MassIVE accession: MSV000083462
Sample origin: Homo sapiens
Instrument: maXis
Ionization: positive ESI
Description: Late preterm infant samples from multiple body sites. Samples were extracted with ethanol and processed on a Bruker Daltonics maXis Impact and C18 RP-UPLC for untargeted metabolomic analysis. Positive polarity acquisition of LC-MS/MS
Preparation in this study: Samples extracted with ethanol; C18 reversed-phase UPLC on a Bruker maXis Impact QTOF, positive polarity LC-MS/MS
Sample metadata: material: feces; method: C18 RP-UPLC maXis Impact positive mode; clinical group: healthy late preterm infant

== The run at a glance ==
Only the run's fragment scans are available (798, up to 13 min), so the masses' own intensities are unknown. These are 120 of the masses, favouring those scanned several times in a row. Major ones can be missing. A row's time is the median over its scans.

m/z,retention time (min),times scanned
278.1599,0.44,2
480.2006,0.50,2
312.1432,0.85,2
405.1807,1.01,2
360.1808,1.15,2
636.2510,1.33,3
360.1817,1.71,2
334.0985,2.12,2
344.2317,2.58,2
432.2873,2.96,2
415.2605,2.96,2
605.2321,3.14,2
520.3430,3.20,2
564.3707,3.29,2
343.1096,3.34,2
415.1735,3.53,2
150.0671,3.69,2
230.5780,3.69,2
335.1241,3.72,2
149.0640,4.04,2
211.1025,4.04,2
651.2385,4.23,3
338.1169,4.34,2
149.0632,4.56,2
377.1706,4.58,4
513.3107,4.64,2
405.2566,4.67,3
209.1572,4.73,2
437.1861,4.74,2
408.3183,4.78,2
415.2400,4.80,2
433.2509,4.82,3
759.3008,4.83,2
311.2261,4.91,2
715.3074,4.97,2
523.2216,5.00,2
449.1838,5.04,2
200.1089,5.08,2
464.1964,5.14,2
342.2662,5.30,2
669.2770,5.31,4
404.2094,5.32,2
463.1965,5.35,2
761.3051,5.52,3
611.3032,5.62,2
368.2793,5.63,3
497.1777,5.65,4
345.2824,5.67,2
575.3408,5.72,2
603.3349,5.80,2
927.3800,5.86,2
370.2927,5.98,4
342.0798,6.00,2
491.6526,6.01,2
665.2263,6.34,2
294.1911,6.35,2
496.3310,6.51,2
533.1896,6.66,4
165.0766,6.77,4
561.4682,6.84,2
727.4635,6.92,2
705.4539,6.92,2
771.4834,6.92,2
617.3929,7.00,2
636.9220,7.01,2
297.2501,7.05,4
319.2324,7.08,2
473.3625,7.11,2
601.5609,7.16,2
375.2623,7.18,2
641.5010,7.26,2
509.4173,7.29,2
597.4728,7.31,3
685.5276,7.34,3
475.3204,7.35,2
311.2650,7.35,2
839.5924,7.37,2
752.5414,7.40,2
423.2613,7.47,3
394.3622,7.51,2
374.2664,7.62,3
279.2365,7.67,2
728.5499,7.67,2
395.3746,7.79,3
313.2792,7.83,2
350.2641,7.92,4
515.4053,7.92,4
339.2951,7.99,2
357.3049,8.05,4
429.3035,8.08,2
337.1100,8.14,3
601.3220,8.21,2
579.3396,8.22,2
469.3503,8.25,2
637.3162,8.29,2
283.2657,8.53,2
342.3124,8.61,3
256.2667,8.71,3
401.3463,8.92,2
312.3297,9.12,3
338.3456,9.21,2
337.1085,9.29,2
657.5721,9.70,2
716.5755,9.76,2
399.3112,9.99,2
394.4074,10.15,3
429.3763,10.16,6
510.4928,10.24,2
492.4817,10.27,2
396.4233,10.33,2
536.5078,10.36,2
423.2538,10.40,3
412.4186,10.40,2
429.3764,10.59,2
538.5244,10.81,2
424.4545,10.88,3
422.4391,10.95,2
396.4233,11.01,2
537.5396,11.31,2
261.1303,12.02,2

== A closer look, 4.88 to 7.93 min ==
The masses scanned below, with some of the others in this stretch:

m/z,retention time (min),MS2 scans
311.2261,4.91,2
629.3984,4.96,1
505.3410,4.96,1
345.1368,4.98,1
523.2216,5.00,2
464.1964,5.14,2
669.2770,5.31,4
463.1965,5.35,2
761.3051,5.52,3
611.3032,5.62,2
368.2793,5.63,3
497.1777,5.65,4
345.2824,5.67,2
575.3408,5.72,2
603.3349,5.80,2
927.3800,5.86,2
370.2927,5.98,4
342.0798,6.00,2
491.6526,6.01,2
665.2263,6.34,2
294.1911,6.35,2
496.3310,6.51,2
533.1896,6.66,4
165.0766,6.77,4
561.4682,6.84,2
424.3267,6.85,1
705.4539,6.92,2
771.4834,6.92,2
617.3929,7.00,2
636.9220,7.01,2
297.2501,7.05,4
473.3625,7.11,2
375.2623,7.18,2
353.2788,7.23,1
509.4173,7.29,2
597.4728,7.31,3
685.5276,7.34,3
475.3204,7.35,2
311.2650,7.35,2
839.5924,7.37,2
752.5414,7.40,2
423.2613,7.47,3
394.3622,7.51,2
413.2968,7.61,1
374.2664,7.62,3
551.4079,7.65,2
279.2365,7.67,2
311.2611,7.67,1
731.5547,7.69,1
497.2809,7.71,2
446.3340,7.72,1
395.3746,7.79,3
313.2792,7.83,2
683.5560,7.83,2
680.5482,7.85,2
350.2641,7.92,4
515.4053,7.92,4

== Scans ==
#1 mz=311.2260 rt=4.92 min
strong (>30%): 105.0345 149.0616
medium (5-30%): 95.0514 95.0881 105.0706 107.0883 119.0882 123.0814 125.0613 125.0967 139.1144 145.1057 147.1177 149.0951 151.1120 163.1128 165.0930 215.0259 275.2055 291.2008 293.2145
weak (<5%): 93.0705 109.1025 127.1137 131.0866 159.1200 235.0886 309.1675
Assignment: Likely formula C18H30O4 ([M+H]+, ion C18H31O4+). Estimated probability 0.85.
Fragment ions:
293.2145 = C18H29O3+ loss of H2O
275.2055 = C18H27O2+ loss of 2 H2O
165.0930 = C10H13O2+
163.1128 = C11H15O+
151.1120 = C10H15O+
149.0616 = C9H9O2+
147.1177 = C11H15+
139.1144 = C9H15O+
131.0866 = C10H11+
127.1137 = C8H15O+
125.0967 = C8H13O+
125.0613 = C7H9O2+
123.0814 = C8H11O+
119.0882 = C9H11+
109.1025 = C8H13+
105.0706 = C8H9+
105.0345 = C7H5O+
95.0881 = C7H11+
95.0514 = C6H7O+
93.0705 = C7H9+

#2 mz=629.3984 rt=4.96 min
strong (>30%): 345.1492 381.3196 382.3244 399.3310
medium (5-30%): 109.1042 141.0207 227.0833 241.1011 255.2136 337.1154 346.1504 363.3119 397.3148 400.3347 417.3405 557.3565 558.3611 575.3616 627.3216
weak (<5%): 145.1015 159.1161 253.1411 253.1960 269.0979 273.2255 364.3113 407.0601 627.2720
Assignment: Likely formula C33H56O11 ([M+H]+, ion C33H57O11+). Estimated probability 0.94.
Fragment ions:
575.3616 = C33H51O8+ loss of 3 H2O
557.3565 = C33H49O7+
417.3405 = C27H45O3+
399.3310 = C27H43O2+
363.3119 = C20H43O5+
345.1492 = C23H21O3+
337.1154 = C13H21O10+
273.2255 = C19H29O+
269.0979 = C20H13O+
255.2136 = C19H27+
253.1960 = C19H25+
241.1011 = C19H13+
159.1161 = C12H15+
145.1015 = C11H13+
141.0207 = C6H5O4+

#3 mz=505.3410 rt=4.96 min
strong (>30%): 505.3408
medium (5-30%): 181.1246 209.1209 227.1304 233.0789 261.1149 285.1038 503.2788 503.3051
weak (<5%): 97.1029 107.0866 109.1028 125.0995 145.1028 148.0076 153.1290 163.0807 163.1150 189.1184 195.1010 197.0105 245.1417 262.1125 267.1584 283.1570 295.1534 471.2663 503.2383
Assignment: Fragments with one fitting formula: 109.1028 C8H13+, 97.1029 C7H13+. Formula: undetermined. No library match.

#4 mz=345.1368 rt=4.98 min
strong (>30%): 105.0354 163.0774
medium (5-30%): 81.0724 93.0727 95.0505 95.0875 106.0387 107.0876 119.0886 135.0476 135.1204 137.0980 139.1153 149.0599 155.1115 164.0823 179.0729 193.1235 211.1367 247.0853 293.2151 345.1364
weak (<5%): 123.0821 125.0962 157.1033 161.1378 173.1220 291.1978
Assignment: Fragments with one fitting formula: 107.0876 C8H11+, 95.0875 C7H11+. Formula: undetermined. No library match.

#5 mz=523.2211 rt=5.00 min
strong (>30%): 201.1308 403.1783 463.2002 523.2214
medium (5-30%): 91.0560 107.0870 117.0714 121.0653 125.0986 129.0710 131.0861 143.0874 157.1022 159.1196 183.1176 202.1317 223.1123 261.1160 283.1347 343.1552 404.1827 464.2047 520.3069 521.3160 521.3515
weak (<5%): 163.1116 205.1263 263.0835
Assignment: Ion formula probably C24H36NaO11+. This scan alone may not settle the call. Estimated probability 0.79.
Fragment ions:
523.2214 = C24H36NaO11+ (precursor)
343.1552 = C18H24NaO5+
261.1160 = C15H17O4+
201.1308 = C14H17O+
159.1196 = C12H15+
157.1022 = C12H13+
143.0874 = C11H11+
131.0861 = C10H11+
129.0710 = C10H9+
125.0986 = C8H13O+
121.0653 = C8H9O+
117.0714 = C9H9+
107.0870 = C8H11+
91.0560 = C7H7+

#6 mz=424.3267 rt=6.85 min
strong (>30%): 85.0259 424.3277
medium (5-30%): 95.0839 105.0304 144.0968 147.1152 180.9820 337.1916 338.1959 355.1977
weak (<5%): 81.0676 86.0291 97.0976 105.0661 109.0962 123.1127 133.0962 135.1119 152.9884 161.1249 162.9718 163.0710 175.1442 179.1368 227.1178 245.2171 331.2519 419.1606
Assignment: Fragments with one fitting formula: 135.1119 C5H15N2O2+, 133.0962 C5H13N2O2+. Formula: undetermined. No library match.

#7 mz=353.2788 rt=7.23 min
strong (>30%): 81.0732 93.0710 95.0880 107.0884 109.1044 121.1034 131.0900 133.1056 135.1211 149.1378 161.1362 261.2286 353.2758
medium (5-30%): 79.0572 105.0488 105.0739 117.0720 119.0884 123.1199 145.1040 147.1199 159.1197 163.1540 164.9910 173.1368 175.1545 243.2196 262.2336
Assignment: Fragments with one fitting formula: 121.1034 C9H13+, 95.0880 C7H11+. Formula: undetermined. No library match.

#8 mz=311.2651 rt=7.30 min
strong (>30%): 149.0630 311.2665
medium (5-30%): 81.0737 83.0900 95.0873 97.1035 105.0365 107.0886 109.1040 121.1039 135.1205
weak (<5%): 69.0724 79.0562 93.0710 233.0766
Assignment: Fragments with one fitting formula: 97.1035 C7H13+, 95.0873 C7H11+. Formula: undetermined. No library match.

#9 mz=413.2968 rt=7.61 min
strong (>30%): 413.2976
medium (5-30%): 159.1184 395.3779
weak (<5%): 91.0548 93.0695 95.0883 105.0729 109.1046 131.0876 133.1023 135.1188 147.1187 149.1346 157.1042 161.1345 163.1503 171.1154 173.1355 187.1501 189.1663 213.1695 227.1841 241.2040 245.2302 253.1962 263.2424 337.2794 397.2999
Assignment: Fragments with one fitting formula: 163.1503 C12H19+, 149.1346 C11H17+, 135.1188 C10H15+. Formula: undetermined. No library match.

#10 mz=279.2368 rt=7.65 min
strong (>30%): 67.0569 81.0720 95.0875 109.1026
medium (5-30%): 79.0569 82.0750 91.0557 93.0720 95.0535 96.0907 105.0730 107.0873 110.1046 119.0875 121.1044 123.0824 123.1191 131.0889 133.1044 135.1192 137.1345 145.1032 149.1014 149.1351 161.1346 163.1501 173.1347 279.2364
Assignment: Likely the lipid FA 18:3 (C18H30O2, [M+H]+). Estimated probability 0.81.
Fragment ions:
279.2364 = C18H31O2+ (precursor)
163.1501 = C12H19+
161.1346 = C12H17+
149.1351 = C11H17+
145.1032 = C11H13+
137.1345 = C10H17+
135.1192 = C10H15+
123.1191 = C9H15+
123.0824 = C8H11O+
119.0875 = C9H11+
109.1026 = C8H13+
107.0873 = C8H11+
95.0875 = C7H11+
93.0720 = C7H9+
91.0557 = C7H7+
81.0720 = C6H9+

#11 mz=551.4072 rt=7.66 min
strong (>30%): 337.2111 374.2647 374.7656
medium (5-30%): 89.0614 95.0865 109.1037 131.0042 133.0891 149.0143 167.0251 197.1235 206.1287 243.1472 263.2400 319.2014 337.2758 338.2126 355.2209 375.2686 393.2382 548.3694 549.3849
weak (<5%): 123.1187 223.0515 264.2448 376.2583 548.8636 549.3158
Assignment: Fragments with one fitting formula: 109.1037 C8H13+, 89.0614 C4H9O2+. Formula: undetermined. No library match.

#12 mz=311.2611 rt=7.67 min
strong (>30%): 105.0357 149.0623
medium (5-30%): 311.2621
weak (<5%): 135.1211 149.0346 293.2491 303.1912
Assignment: Ranked ion formulas (unconfirmed): C19H35O3+, score 0.89. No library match.

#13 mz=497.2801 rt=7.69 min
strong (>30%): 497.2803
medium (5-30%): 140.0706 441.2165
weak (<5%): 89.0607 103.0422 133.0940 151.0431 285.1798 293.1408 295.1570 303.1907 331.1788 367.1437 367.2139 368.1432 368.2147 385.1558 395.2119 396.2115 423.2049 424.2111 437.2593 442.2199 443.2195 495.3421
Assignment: Ion formula probably C24H42NaO9+. This scan alone may not settle the call. Estimated probability 0.69.
Fragment ions:
497.2803 = C24H42NaO9+ (precursor)
441.2165 = C20H34NaO9+ loss of C4H8
423.2049 = C20H32NaO8+ loss of C4H10O
395.2119 = C21H31O7+
293.1408 = C14H22NaO5+
89.0607 = C4H9O2+

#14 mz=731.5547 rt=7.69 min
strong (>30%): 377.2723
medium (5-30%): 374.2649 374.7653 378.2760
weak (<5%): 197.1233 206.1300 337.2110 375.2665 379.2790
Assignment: Ion formula probably C42H76NaO8+. This scan alone may not settle the call. Estimated probability 0.56.

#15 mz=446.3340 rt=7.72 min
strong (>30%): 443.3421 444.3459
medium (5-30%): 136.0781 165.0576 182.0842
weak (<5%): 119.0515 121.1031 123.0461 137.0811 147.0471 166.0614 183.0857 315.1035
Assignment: The ion is C27H44NO4+. This scan alone may not settle the call. Some main peaks are unassigned, so the spectrum may be mixed.

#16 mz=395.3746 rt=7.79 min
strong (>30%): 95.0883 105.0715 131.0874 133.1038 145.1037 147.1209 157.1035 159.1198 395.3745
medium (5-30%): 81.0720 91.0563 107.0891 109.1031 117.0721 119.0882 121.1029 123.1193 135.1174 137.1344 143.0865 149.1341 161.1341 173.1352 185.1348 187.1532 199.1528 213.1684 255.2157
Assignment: Ion formula probably C29H47+. This scan alone may not settle the call. Estimated probability 0.89.
Fragment ions:
395.3745 = C29H47+ (precursor)
185.1348 = C14H17+
173.1352 = C13H17+
161.1341 = C12H17+
159.1198 = C12H15+
157.1035 = C12H13+
149.1341 = C11H17+
145.1037 = C11H13+
143.0865 = C11H11+
137.1344 = C10H17+
135.1174 = C10H15+
133.1038 = C10H13+
131.0874 = C10H11+
123.1193 = C9H15+
121.1029 = C9H13+
119.0882 = C9H11+
117.0721 = C9H9+
109.1031 = C8H13+
105.0715 = C8H9+
91.0563 = C7H7+
81.0720 = C6H9+

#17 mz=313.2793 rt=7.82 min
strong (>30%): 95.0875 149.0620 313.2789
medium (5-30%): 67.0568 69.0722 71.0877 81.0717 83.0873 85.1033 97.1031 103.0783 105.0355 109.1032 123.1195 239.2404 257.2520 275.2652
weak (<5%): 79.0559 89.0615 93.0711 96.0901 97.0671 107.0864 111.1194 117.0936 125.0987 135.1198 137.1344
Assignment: Ion formula probably C19H37O3+. This scan alone may not settle the call. Estimated probability 0.80.
Fragment ions:
313.2789 = C19H37O3+ (precursor)
257.2520 = C16H33O2+ loss of C3H4O
239.2404 = C16H31O+ loss of C3H6O2
137.1344 = C10H17+
125.0987 = C8H13O+
123.1195 = C9H15+
117.0936 = C6H13O2+
111.1194 = C8H15+
109.1032 = C8H13+
107.0864 = C8H11+
97.1031 = C7H13+
97.0671 = C6H9O+
95.0875 = C7H11+
93.0711 = C7H9+
85.1033 = C6H13+
83.0873 = C6H11+
81.0717 = C6H9+
79.0559 = C6H7+
71.0877 = C5H11+
69.0722 = C5H9+

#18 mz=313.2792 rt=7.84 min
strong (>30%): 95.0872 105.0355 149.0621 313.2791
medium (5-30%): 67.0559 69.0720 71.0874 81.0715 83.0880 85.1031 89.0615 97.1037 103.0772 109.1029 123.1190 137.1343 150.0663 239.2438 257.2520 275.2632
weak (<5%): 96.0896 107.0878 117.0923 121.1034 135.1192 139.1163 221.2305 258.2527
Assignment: Ion formula probably C19H37O3+. This scan alone may not settle the call. Estimated probability 0.85.
Fragment ions:
313.2791 = C19H37O3+ (precursor)
275.2632 = C16H35O3+ loss of C3H2
257.2520 = C16H33O2+ loss of C3H4O
137.1343 = C10H17+
135.1192 = C10H15+
123.1190 = C9H15+
109.1029 = C8H13+
107.0878 = C8H11+
103.0772 = C5H11O2+
97.1037 = C7H13+
95.0872 = C7H11+
85.1031 = C6H13+
83.0880 = C6H11+
81.0715 = C6H9+
71.0874 = C5H11+
69.0720 = C5H9+
67.0559 = C5H7+

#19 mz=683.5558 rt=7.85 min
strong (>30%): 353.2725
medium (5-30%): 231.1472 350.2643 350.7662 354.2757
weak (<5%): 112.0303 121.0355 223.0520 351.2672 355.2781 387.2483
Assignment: Ion formula probably C38H76NaO8+. This scan alone may not settle the call. Estimated probability 0.66.

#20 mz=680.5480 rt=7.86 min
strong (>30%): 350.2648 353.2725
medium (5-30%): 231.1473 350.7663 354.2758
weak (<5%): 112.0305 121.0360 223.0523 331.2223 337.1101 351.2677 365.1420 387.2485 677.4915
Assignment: Ranked ion formulas (unconfirmed): C35H74N3O9+, score 0.08. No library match.

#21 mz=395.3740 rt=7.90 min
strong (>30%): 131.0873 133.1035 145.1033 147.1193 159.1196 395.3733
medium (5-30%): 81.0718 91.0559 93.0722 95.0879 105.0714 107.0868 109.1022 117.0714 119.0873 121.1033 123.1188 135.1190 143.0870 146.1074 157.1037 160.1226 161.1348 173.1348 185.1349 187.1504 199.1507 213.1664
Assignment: Ion formula probably C29H47+. This scan alone may not settle the call. Estimated probability 0.72.
Fragment ions:
395.3733 = C29H47+ (precursor)
213.1664 = C16H21+
199.1507 = C15H19+
187.1504 = C14H19+
185.1349 = C14H17+
173.1348 = C13H17+
161.1348 = C12H17+
159.1196 = C12H15+
157.1037 = C12H13+
147.1193 = C11H15+
145.1033 = C11H13+
143.0870 = C11H11+
135.1190 = C10H15+
133.1035 = C10H13+
131.0873 = C10H11+
123.1188 = C9H15+
121.1033 = C9H13+
119.0873 = C9H11+
117.0714 = C9H9+
109.1022 = C8H13+
107.0868 = C8H11+
105.0714 = C8H9+
95.0879 = C7H11+
93.0722 = C7H9+
91.0559 = C7H7+
81.0718 = C6H9+

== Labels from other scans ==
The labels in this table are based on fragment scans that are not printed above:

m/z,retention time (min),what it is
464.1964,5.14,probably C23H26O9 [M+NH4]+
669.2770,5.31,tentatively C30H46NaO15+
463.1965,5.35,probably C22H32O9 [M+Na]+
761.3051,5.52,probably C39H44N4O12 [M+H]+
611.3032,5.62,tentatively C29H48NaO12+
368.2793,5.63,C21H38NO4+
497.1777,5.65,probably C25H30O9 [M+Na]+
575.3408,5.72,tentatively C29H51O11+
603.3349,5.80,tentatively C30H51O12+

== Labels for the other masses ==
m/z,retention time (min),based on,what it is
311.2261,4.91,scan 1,probably C18H30O4 [M+H]+
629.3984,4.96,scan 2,probably C33H56O11 [M+H]+
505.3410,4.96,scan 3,unassigned
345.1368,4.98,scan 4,unassigned
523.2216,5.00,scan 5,tentatively C24H36NaO11+
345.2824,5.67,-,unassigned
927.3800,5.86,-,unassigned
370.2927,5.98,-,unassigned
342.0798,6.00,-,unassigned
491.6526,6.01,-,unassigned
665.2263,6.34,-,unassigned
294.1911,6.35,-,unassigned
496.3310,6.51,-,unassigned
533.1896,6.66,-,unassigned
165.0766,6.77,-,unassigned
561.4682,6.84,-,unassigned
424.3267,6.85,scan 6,unassigned
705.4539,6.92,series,"probably a PEG-type polymer or detergent, in a series with steps of C2H4O"
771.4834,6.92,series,"probably a PEG-type polymer or detergent, in a series with steps of C2H4O"
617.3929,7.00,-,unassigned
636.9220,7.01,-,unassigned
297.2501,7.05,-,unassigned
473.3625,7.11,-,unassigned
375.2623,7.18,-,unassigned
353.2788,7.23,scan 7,unassigned
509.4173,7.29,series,"probably a PEG-type polymer or detergent, in a series with steps of C2H4O"
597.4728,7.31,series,"probably a PEG-type polymer or detergent, in a series with steps of C2H4O"
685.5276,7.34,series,"probably a PEG-type polymer or detergent, in a series with steps of C2H4O"
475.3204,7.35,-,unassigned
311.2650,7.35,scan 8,unassigned
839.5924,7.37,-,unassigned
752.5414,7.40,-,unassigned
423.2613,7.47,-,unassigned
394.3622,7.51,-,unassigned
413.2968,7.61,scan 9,unassigned
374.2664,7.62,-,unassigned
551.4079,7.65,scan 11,unassigned
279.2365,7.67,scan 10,"likely FA 18:3, C18H30O2 [M+H]+"
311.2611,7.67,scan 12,unassigned
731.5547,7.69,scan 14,tentatively C42H76NaO8+
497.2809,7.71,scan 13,tentatively C24H42NaO9+
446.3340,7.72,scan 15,probably C27H44NO4+ (the spectrum may be mixed)
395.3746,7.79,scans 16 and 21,tentatively C29H47+
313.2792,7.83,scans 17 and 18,tentatively C19H37O3+
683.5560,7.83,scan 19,tentatively C38H76NaO8+
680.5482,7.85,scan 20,unassigned
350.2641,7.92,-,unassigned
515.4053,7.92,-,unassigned